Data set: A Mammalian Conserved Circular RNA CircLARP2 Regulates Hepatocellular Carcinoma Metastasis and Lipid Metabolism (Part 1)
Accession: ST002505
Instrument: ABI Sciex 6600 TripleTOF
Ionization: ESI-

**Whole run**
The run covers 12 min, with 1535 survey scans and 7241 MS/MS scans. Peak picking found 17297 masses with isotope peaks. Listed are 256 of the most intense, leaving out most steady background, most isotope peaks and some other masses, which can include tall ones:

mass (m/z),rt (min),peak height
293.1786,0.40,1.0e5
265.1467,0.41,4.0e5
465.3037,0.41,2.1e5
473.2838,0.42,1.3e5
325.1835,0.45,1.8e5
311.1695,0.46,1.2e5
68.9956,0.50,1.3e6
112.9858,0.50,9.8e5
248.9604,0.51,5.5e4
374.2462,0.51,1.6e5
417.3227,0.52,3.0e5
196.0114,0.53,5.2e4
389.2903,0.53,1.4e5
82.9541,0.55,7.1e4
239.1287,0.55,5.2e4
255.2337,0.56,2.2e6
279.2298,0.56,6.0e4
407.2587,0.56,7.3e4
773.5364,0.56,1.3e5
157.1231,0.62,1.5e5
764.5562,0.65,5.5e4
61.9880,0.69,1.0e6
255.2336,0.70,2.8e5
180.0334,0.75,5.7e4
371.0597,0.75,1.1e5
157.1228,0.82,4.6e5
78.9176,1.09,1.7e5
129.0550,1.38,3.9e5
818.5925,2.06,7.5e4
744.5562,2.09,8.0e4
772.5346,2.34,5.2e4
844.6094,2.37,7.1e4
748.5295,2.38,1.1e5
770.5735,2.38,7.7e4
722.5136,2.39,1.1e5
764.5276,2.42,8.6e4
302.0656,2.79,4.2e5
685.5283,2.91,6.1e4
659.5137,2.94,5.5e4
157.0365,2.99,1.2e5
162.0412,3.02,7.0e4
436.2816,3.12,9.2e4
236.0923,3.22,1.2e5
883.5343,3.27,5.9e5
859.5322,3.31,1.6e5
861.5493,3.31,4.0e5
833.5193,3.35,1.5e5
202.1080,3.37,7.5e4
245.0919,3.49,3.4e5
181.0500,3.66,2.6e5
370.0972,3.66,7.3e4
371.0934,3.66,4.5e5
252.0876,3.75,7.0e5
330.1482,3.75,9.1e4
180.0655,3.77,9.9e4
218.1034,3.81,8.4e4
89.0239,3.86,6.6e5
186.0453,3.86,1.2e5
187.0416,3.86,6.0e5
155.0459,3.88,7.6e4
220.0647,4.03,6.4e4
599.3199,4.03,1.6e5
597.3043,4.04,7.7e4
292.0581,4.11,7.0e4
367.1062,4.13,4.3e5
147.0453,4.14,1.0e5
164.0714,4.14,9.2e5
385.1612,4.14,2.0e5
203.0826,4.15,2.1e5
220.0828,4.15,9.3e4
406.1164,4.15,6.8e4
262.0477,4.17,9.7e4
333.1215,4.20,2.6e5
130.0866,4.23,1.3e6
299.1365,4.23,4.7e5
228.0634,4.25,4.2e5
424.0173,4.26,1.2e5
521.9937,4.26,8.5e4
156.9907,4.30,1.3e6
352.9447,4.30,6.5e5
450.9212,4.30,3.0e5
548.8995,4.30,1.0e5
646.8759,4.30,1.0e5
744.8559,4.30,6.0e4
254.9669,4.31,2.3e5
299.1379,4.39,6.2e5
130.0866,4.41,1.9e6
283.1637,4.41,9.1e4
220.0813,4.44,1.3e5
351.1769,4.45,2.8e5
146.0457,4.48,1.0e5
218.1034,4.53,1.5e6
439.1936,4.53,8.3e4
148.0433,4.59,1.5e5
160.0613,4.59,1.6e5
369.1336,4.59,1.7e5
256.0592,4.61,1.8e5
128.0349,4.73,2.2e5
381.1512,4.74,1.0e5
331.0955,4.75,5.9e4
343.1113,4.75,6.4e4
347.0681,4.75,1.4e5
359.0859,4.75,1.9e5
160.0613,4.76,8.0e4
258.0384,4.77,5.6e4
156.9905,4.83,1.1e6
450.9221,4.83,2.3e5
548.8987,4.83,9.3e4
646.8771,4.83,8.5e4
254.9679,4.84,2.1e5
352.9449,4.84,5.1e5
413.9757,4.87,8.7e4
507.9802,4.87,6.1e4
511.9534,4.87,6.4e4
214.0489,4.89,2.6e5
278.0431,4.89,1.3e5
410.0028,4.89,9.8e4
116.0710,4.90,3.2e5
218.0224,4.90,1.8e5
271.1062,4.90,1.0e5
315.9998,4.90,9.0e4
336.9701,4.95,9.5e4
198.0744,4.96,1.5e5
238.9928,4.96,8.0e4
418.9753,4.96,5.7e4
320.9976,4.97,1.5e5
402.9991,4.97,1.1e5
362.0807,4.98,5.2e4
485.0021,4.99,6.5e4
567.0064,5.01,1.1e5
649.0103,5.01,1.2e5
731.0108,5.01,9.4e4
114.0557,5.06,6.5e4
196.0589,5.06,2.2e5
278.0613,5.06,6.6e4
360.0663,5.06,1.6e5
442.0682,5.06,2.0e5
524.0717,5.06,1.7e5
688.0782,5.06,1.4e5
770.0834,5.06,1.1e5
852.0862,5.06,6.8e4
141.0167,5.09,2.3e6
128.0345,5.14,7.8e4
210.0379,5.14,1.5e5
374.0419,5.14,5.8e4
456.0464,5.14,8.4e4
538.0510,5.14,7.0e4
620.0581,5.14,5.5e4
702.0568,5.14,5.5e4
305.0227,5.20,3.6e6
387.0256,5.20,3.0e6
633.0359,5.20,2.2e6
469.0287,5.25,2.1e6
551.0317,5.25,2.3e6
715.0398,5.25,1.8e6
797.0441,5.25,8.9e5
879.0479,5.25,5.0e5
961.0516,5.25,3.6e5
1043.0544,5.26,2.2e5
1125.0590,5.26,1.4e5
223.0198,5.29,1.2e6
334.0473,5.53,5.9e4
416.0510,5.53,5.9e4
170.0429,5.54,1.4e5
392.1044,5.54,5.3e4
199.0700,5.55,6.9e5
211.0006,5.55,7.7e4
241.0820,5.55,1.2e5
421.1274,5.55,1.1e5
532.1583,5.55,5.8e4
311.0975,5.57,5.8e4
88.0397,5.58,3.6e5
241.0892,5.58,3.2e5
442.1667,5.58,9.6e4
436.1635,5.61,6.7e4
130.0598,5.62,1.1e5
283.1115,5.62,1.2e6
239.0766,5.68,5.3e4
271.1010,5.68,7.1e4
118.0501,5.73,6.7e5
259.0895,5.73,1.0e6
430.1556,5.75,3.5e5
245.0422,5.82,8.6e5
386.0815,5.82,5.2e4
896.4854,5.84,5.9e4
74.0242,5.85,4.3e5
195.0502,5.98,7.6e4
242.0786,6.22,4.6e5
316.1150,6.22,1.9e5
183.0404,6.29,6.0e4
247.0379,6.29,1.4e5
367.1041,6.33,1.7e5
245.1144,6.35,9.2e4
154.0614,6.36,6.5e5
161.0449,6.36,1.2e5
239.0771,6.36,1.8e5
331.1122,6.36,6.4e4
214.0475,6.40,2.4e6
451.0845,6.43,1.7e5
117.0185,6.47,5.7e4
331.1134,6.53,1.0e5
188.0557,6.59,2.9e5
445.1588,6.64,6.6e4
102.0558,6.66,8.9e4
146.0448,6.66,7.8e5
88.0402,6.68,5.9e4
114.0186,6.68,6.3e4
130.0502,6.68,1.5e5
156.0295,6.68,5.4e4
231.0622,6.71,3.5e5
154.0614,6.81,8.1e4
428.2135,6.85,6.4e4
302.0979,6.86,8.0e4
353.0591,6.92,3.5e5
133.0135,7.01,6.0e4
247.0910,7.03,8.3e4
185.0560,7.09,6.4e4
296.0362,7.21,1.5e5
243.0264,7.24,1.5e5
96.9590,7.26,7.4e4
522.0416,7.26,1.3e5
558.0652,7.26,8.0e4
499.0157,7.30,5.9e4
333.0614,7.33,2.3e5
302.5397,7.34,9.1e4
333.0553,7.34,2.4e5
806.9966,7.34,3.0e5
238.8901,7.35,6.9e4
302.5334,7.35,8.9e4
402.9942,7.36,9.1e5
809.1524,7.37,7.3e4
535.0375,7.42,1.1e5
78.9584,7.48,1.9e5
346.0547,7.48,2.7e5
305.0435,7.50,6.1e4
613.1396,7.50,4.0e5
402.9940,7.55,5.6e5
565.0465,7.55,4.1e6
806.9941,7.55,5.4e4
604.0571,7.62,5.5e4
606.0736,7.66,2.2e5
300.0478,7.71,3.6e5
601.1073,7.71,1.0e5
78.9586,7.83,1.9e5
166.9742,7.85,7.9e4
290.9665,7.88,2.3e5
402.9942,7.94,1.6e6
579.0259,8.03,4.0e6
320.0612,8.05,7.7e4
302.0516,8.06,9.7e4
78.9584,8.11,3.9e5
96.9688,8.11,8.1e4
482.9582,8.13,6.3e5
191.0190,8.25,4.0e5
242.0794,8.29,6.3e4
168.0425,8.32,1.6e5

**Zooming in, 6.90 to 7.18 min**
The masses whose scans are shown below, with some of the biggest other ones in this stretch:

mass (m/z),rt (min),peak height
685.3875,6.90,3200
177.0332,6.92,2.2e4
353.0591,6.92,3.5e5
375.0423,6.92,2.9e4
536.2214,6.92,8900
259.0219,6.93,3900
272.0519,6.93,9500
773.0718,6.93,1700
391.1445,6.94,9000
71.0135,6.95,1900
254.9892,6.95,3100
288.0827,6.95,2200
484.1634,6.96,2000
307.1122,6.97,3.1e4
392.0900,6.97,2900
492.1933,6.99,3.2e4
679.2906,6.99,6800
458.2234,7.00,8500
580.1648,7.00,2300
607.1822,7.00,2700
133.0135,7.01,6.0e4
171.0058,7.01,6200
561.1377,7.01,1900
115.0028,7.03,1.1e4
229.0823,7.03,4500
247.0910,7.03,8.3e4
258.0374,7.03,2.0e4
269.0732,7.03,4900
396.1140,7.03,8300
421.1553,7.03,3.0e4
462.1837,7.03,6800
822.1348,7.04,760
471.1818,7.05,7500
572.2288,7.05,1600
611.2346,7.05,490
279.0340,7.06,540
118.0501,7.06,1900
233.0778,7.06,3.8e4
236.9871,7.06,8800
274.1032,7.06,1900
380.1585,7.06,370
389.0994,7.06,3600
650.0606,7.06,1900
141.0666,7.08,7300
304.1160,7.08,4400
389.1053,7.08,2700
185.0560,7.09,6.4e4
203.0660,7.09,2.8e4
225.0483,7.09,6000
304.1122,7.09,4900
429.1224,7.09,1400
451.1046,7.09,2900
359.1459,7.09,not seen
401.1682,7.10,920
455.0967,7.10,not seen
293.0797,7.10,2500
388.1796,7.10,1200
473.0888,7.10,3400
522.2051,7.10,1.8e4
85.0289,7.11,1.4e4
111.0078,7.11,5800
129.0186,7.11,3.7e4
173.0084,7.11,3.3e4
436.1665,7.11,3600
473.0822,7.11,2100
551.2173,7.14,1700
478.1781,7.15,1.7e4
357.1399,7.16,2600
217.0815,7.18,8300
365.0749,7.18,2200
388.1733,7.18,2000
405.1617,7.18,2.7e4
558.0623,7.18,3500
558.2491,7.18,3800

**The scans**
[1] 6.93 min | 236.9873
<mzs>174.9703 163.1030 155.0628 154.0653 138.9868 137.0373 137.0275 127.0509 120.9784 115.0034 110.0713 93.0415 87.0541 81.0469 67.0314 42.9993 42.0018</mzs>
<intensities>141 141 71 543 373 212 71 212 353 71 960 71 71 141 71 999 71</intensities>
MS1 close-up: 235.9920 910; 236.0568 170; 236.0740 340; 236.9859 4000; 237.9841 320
Unassigned.

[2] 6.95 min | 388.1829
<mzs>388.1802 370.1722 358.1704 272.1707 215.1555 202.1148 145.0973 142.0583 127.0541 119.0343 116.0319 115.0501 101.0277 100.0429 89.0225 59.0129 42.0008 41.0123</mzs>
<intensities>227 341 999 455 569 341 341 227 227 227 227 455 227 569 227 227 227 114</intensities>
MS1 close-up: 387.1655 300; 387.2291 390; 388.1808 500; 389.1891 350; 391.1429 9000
Precursor loses H2O to 370.1722, CH2O to 358.1704. By mass alone: 145.0973 C6H13N2O2-, 115.0501 C4H7N2O2-, 59.0129 C2H3O2-.

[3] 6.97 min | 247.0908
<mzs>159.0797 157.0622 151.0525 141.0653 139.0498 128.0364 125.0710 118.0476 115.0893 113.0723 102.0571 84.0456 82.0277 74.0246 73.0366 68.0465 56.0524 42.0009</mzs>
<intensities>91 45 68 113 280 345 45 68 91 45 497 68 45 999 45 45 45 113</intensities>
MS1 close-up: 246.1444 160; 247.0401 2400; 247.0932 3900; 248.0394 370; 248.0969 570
[M-H]- of C9H16N2O6; a weak lead is Glu-Thr, CC(O)C(NC(=O)C(N)CCC(=O)O)C(=O)O or something close to it. Class: Carboxylic acids and derivatives.
Ranked candidates for C9H16N2O6 [M-H]-:
  Glu-Thr, CC(O)C(NC(=O)C(N)CCC(=O)O)C(=O)O: 0.22
  something else: 0.78
Peaks:
  74.0246: C2H4NO2-
  84.0456: C4H6NO-
  102.0571: C4H8NO2-
  113.0723: C5H9N2O-
  125.0710: C6H9N2O-
  128.0364: C5H6NO3-
  139.0498: C6H7N2O2-
  157.0622: C6H9N2O3- (C3H6O3 lost)

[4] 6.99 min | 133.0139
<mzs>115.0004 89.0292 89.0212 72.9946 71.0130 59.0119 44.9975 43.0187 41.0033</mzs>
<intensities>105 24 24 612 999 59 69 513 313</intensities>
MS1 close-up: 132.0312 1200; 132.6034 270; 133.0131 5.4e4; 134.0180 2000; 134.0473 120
Malic acid, C4H6O5, [M-H]-, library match (level 2). SMILES O=C(O)CC(O)C(=O)O. Compound class: Organic acids and derivatives > Hydroxy acids and derivatives.
Peaks:
  41.0033: C2HO- (C2H4O4 lost)
  43.0187: C2H3O- (C2H2O4 lost)
  44.9975: CHO2- (C3H4O3 lost)
  71.0130: C3H3O2- (CH2O3 lost)

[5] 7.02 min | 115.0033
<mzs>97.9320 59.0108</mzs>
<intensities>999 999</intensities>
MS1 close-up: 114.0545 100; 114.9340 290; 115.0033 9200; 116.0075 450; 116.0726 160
Appears at about the same time as scan 4, and the two masses fit one molecule, C4H6O5, as [M-H]- there and [M-H-H2O]- here. The ion is then C4H3O4-.

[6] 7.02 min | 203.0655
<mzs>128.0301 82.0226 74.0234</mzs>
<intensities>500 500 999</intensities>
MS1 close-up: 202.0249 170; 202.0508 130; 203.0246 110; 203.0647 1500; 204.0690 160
Ion formula C7H11N2O5-; adduct and structure open. Class: Carboxylic acids and derivatives. This scan alone may not settle the call.
Peaks:
  74.0234: C2H4NO2-

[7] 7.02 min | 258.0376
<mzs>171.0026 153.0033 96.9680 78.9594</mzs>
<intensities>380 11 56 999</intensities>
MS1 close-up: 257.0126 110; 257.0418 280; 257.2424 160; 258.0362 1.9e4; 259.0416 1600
[M-H]- of C6H14NO8P; best candidate, uncertain: glycero-3-phosphoserine, NC(COP(=O)(O)OCC(O)CO)C(=O)O. Class: Glycerophospholipids.
Ranked candidates for C6H14NO8P [M-H]-:
  glycero-3-phosphoserine, NC(COP(=O)(O)OCC(O)CO)C(=O)O: 0.64
  NC(COP(=O)(O)OC(CO)CO)C(=O)O: 0.05
  something else: 0.31
Peaks:
  78.9594: O3P-

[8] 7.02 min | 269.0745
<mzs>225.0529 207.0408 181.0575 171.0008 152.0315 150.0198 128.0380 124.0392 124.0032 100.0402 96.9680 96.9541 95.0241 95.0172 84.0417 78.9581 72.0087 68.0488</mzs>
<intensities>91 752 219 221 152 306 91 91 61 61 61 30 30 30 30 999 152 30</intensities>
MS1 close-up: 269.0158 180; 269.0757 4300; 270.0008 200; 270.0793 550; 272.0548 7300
Elutes with scan 3, and together they fit one molecule, C9H16N2O6, as [M-H]- there and [M+Na-2H]- here. The ion is then C9H14N2NaO6-.

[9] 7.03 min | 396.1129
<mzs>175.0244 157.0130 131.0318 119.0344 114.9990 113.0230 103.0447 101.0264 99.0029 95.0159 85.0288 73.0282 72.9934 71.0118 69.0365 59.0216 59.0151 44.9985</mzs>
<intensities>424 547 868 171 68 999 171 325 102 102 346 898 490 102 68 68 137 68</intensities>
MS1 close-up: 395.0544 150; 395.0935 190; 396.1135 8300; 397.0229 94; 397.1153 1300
Likely formula C14H23NO12 ([M-H]-, ion C14H22NO12-).
Ranked candidates for C14H23NO12 [M-H]-:
  beta-GlcpA-(1->3)-GalpNAc, CC(=O)NC1C(O)OC(CO)C(O)C1OC1OC(C(=O)O)C(O)C(O)C1O: 0.10
  alpha-GlcNAc-(1->4)-GlcA, CC(=O)NC1C(OC2C(C(=O)O)OC(O)C(O)C2O)OC(CO)C(O)C1O: 0.08
  something else: 0.82
Peaks:
  44.9985: CHO2-
  72.9934: C2HO3-
  73.0282: C3H5O2-
  85.0288: C4H5O2-
  113.0230: C5H5O3-
  119.0344: C4H7O4-
  157.0130: C6H5O5-
  175.0244: C6H7O6-

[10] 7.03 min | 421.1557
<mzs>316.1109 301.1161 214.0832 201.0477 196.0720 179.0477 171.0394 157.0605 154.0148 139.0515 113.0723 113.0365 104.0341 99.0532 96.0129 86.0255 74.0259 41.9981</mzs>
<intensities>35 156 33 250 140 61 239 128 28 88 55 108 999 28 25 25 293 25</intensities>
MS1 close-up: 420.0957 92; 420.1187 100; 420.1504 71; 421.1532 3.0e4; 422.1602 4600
Likely formula C15H26N4O10 ([M-H]-, ion C15H25N4O10-).
Peaks:
  74.0259: C2H4NO2-
  113.0365: C4H5N2O2-
  113.0723: C5H9N2O-
  139.0515: C6H7N2O2-
  157.0605: C6H9N2O3-
  196.0720: C8H10N3O3-
  301.1161: C11H17N4O6-

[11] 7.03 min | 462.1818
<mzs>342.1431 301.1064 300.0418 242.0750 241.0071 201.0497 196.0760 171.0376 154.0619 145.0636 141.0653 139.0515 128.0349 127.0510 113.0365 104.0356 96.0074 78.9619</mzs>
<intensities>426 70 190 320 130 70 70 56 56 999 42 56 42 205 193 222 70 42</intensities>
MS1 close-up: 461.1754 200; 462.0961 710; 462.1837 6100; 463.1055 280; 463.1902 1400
By mass alone: 104.0356 C3H6NO3-.

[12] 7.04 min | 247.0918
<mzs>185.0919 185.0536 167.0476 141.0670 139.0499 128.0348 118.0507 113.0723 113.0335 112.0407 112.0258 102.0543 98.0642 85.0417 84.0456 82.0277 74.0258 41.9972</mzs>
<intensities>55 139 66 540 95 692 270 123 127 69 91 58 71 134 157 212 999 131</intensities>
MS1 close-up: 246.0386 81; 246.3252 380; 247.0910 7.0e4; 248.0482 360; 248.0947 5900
Ion formula C9H15N2O6-; adduct and structure open. Class: Carboxylic acids and derivatives.
Peaks:
  41.9972: CNO-
  74.0258: C2H4NO2-
  84.0456: C4H6NO-
  85.0417: C3H5N2O-
  112.0258: CH6NO5-
  112.0407: C5H6NO2-
  113.0723: C5H9N2O-
  118.0507: C4H8NO3-
  128.0348: C5H6NO3-
  139.0499: C6H7N2O2-
  141.0670: C6H9N2O2-
  185.0919: C8H13N2O3- (CH2O3 lost)

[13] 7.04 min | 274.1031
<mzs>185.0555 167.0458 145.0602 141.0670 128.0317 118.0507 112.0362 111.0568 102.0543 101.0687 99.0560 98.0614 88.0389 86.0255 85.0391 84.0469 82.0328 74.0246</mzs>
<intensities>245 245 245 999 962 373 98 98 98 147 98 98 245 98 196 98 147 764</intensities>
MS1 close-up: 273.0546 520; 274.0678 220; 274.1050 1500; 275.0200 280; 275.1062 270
Likely formula C10H17N3O6 ([M-H]-, ion C10H16N3O6-).
Peaks:
  74.0246: C2H4NO2-
  86.0255: C3H4NO2-
  98.0614: C5H8NO-
  99.0560: C4H7N2O-
  111.0568: C5H7N2O-
  118.0507: C4H8NO3-
  141.0670: C6H9N2O2-
  167.0458: C7H7N2O3-
  185.0555: C7H9N2O4- (C3H7NO2 lost)

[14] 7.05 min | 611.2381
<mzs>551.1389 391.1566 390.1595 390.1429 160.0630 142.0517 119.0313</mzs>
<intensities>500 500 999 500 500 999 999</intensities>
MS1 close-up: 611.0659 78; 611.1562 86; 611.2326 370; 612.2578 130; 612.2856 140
Precursor ion composition C33H34F3N2O6-; no structure assigned.

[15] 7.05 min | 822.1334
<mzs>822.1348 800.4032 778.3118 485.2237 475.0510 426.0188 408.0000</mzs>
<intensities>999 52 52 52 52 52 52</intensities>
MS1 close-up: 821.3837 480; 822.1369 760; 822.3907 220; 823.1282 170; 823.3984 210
Ion formula C24H39N7O17P3S-; adduct and structure open.

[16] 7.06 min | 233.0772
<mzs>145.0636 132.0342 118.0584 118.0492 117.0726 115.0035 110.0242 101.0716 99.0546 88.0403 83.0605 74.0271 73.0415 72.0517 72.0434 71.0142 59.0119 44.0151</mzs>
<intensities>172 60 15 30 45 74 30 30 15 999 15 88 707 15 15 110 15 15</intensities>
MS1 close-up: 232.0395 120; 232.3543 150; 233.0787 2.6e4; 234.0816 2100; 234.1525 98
[M-H]- of C8H14N2O6; a weak lead is Thr-Asp, CC(O)C(N)C(=O)NC(CC(=O)O)C(=O)O or something close to it. Class: Carboxylic acids and derivatives.
Peaks:
  71.0142: C3H3O2-
  73.0415: C2H5N2O-
  88.0403: C3H6NO2-
  115.0035: C4H3O4-

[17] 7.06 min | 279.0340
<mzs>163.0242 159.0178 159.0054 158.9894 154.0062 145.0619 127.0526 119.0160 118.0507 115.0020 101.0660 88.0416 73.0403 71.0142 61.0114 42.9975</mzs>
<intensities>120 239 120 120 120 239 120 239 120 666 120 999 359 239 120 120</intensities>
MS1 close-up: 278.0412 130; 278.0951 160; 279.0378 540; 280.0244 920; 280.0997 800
By mass alone: 73.0403 C2H5N2O-, 71.0142 C3H3O2-.

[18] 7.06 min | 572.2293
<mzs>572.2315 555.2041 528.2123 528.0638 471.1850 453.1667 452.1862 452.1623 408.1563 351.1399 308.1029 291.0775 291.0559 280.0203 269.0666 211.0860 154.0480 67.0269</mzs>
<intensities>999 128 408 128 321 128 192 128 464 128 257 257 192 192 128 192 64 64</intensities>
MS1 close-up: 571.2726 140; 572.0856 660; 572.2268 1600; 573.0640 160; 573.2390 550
Precursor loses NH3 to 555.2041. Tentative formulas, best first: C25H38N3O10S- 0.08.

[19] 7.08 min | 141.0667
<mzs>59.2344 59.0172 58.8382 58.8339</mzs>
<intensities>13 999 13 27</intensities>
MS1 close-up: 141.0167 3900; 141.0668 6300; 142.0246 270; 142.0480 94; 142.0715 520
Ion formula probably C6H9N2O2-. May be an in-source fragment. Some main peaks are unassigned, so the spectrum may be mixed.

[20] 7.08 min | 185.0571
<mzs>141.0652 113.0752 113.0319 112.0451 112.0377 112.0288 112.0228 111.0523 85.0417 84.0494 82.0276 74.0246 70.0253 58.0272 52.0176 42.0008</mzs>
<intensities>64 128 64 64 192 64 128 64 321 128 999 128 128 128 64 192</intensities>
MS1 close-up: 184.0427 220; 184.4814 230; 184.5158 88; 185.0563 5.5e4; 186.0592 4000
Ion formula C7H9N2O4-; adduct and structure open. Another ion of the same compound would help confirm this.

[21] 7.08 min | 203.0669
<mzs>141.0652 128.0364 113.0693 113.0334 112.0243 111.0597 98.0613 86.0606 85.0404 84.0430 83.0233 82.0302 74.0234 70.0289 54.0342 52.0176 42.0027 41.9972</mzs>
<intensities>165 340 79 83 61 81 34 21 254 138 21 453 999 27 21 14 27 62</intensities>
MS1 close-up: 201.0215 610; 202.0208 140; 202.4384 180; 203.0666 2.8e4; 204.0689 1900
Ion formula C7H11N2O5-; adduct and structure open. Class: Carboxylic acids and derivatives.
Peaks:
  41.9972: CNO-
  74.0234: C2H4NO2-
  82.0302: C4H4NO-
  85.0404: C3H5N2O-
  112.0243: CH6NO5- (C6H5N lost)
  128.0364: C5H6NO3- (C2H5NO2 lost)

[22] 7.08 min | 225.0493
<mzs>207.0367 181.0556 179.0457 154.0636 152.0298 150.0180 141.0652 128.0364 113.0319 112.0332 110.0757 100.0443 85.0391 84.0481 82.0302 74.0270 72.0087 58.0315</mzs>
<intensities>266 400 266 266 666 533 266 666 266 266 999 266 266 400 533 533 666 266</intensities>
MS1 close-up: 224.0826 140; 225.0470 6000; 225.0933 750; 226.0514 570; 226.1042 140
Appears at about the same time as scan 6, and together they fit one molecule, C7H12N2O5, as [M-H]- there and [M+Na-2H]- here. The ion is then C7H10N2NaO5-.

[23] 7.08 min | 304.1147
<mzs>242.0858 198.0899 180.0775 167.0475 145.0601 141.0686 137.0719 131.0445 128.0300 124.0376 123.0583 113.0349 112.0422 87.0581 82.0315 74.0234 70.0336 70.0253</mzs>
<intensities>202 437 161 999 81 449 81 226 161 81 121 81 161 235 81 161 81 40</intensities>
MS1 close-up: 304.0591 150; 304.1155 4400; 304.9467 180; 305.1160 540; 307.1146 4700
Likely formula C11H19N3O7 ([M-H]-, ion C11H18N3O7-). This scan alone may not settle the call.
Peaks:
  74.0234: C2H4NO2-
  113.0349: C4H5N2O2-
  137.0719: C7H9N2O-
  180.0775: C8H10N3O2-

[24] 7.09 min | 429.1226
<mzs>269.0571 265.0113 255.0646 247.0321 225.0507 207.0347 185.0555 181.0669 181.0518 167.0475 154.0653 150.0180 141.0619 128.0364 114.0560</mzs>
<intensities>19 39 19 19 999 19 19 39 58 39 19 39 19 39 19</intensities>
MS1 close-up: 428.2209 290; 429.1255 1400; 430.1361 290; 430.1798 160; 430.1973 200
Appears at about the same time as scan 6, and the two masses fit one molecule, C7H12N2O5, as [M-H]- there and [2M+Na-2H]- here. From this scan alone: Ion formula probably C15H25O14-. Another ion of the same compound would help confirm this. Some main peaks are unassigned, so the spectrum may be mixed.

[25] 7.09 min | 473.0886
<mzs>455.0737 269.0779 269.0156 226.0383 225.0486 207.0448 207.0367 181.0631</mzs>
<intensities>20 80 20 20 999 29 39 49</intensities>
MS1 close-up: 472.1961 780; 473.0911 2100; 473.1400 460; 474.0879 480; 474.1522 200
Tentative formulas, best first: C19H22O12P- 0.28.

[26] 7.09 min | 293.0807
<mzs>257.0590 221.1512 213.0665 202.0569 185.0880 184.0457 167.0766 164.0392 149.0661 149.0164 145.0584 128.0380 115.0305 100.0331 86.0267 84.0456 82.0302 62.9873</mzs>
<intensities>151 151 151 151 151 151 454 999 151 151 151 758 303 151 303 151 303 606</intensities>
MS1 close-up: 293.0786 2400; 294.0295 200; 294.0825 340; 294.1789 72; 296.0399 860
Ion formula probably C10H17N2O6S-. Class: Carboxylic acids and derivatives.
Peaks:
  82.0302: C4H4NO-
  84.0456: C4H6NO-
  149.0164: C7H5N2S-
  164.0392: C5H10NO3S-
  257.0590: C10H13N2O4S- (2 H2O lost)

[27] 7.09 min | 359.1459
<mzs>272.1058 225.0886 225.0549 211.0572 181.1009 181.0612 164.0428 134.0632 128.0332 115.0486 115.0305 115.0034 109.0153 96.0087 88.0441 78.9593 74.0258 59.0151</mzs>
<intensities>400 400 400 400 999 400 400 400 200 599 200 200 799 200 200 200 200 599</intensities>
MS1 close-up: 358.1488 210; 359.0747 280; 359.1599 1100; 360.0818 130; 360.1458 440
By mass alone: 115.0034 C4H3O4-, 96.0087 C4H2NO2-, 74.0258 C2H4NO2-, 59.0151 C2H3O2-. Commonly read as 74.0258 (glycinate), though other structures fit.

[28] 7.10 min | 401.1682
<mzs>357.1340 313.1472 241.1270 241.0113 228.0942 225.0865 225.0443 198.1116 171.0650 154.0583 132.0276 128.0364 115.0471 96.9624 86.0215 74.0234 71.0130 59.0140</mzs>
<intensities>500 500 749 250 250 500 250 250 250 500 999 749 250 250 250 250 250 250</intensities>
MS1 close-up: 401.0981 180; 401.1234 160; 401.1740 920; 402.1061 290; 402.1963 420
By mass alone: 74.0234 C2H4NO2-, 71.0130 C3H3O2-, 59.0140 C2H3O2-. Commonly read as 74.0234 (glycinate), though other structures fit.

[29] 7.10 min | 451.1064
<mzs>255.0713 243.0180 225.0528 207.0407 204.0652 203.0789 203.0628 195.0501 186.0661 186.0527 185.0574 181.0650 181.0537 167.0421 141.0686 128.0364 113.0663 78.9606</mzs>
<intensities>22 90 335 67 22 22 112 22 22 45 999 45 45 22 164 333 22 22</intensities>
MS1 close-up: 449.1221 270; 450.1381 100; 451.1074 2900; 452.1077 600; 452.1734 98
Ion formula probably C15H24NaO14-. Another ion of the same compound would help confirm this.
Peaks:
  181.0650: C13H9O-

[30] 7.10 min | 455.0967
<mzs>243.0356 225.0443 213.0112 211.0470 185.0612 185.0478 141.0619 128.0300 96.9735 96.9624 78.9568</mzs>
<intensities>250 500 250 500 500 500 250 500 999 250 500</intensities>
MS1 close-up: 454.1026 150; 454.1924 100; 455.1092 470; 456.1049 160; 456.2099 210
Ion formula C17H20N4O9P-; adduct and structure open.

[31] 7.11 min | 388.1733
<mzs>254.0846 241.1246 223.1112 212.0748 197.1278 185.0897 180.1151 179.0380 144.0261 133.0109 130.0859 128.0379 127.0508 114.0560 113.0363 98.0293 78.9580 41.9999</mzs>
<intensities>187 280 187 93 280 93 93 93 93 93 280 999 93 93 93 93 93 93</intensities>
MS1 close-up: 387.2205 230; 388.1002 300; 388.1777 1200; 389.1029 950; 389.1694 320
[M-H]- of C16H27N3O8; a weak lead is CC(C)CC(NC(=O)CCC(N)C(=O)O)C(=O)NC(CCC(=O)O)C(=O)O or something close to it.
Ranked candidates for C16H27N3O8 [M-H]-:
  CC(C)CC(NC(=O)CCC(N)C(=O)O)C(=O)NC(CCC(=O)O)C(=O)O: 0.18
  CC(C)CC(NC(=O)CCC(NC(=O)CCC(N)C(=O)O)C(=O)O)C(=O)O (in silico): 0.09
  something else: 0.73
Peaks:
  113.0363: C4H5N2O2-
  114.0560: C5H8NO2-
  127.0508: C5H7N2O2-
  130.0859: C6H12NO2-
  197.1278: C10H17N2O2-

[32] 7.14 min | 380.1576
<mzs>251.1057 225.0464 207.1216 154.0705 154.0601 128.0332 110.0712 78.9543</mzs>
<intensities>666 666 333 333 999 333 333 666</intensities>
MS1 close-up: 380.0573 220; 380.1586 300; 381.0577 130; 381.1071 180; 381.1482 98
Ion formula probably C16H22N5O6-. The spectrum may be mixed.
Ranked candidates for C16H23N5O6 [M-H]-:
  NC(CCC(=O)O)C(=O)N1CCCC1C(=O)NC(Cc1cnc[nH]1)C(=O)O: 0.10
  NC(CCC(=O)N1CCCC1C(=O)NC(Cc1cnc[nH]1)C(=O)O)C(=O)O (in silico): 0.07
  something else: 0.83
Peaks:
  110.0712: C5H8N3-

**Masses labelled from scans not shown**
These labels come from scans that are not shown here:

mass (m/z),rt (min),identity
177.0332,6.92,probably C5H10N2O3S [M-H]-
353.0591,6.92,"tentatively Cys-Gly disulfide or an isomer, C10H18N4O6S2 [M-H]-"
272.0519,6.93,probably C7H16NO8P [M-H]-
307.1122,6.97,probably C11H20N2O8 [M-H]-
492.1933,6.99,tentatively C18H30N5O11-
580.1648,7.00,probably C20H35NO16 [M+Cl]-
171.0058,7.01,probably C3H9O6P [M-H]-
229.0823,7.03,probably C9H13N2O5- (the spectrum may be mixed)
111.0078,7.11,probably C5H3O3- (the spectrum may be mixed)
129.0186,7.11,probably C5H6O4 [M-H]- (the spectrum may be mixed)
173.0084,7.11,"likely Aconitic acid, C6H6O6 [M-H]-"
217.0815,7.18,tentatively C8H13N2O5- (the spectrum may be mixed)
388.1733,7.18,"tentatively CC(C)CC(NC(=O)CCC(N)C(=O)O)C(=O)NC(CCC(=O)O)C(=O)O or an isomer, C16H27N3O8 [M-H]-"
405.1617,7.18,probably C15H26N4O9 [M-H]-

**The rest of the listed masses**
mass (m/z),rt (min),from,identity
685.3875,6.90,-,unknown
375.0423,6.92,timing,probably [M+Na-2H]- of the molecule that gives 353.0591 (tentatively Cys-Gly disulfide or an isomer)
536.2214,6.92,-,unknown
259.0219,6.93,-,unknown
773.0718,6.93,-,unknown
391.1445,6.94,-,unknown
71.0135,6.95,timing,probably an in-source fragment of the molecule that gives 133.0135 (putatively Malic acid)
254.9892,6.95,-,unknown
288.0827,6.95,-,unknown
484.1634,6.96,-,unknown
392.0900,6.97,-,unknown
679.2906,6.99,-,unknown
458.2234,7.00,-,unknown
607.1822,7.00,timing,probably [M+NO3]- of the molecule that gives 580.1648 (C20H35NO16)
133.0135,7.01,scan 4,"putatively Malic acid, C4H6O5 [M-H]-"
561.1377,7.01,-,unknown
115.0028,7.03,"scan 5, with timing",probably [M-H-H2O]- of the molecule that gives 133.0135 (putatively Malic acid)
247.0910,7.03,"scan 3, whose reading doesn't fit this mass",unknown
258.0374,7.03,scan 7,"tentatively glycero-3-phosphoserine, C6H14NO8P [M-H]-"
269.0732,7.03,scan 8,probably C9H14N2NaO6-
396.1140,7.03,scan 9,probably C14H23NO12 [M-H]-
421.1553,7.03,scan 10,probably C15H26N4O10 [M-H]-
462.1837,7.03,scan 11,unknown
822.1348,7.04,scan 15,probably C24H39N7O17P3S-
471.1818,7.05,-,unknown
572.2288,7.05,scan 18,unknown
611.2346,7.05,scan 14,C33H34F3N2O6-
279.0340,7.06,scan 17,unknown
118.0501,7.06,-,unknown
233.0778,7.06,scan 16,"tentatively Thr-Asp or an isomer, C8H14N2O6 [M-H]-"
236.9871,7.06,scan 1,unknown
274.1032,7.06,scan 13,probably C10H17N3O6 [M-H]-
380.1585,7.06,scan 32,tentatively C16H22N5O6- (the spectrum may be mixed)
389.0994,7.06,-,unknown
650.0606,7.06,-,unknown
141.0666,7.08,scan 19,tentatively C6H9N2O2- (the spectrum may be mixed)
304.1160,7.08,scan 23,probably C11H19N3O7 [M-H]-
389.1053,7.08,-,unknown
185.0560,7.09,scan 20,probably C7H9N2O4-
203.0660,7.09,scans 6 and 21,"probably C7H11N2O5-, which with 225.0483 fits [M-H]- of C7H12N2O5"
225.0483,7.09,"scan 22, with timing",probably [M+Na-2H]- of the molecule that gives 203.0660 (C7H12N2O5)
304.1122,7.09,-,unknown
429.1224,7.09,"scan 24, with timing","tentatively C15H25O14- (the spectrum may be mixed), though it may just be [2M+Na-2H]- of the molecule that gives 203.0660 (C7H12N2O5)"
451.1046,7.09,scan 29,tentatively C15H24NaO14-
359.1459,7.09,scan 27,unknown
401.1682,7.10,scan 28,unknown
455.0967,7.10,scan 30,"probably C17H20N4O9P- (not in the survey scan, so doubtful)"
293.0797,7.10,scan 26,tentatively C10H17N2O6S-
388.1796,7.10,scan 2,unknown
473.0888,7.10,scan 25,unknown
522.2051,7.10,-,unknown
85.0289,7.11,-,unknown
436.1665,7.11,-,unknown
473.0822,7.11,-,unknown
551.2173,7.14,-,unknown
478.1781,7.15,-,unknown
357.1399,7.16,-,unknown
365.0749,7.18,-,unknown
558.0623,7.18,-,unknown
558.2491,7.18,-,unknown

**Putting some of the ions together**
- At 6.92 min, 2 masses probably come from one molecule, tentatively Cys-Gly disulfide or an isomer (C10H18N4O6S2): 353.0591 [M-H]- and 375.0423 [M+Na-2H]-.
- At 7.00 min, 2 masses probably come from one molecule, C20H35NO16: 580.1648 [M+Cl]- and 607.1822 [M+NO3]-.
- At 7.01 min, 3 masses probably come from one molecule, putatively Malic acid (C4H6O5): 133.0135 [M-H]-, 115.0028 [M-H-H2O]- and 71.0135 fragment.
- At 7.09 min, 2 masses probably come from one molecule, C7H12N2O5: 203.0660 [M-H]- and 225.0483 [M+Na-2H]-.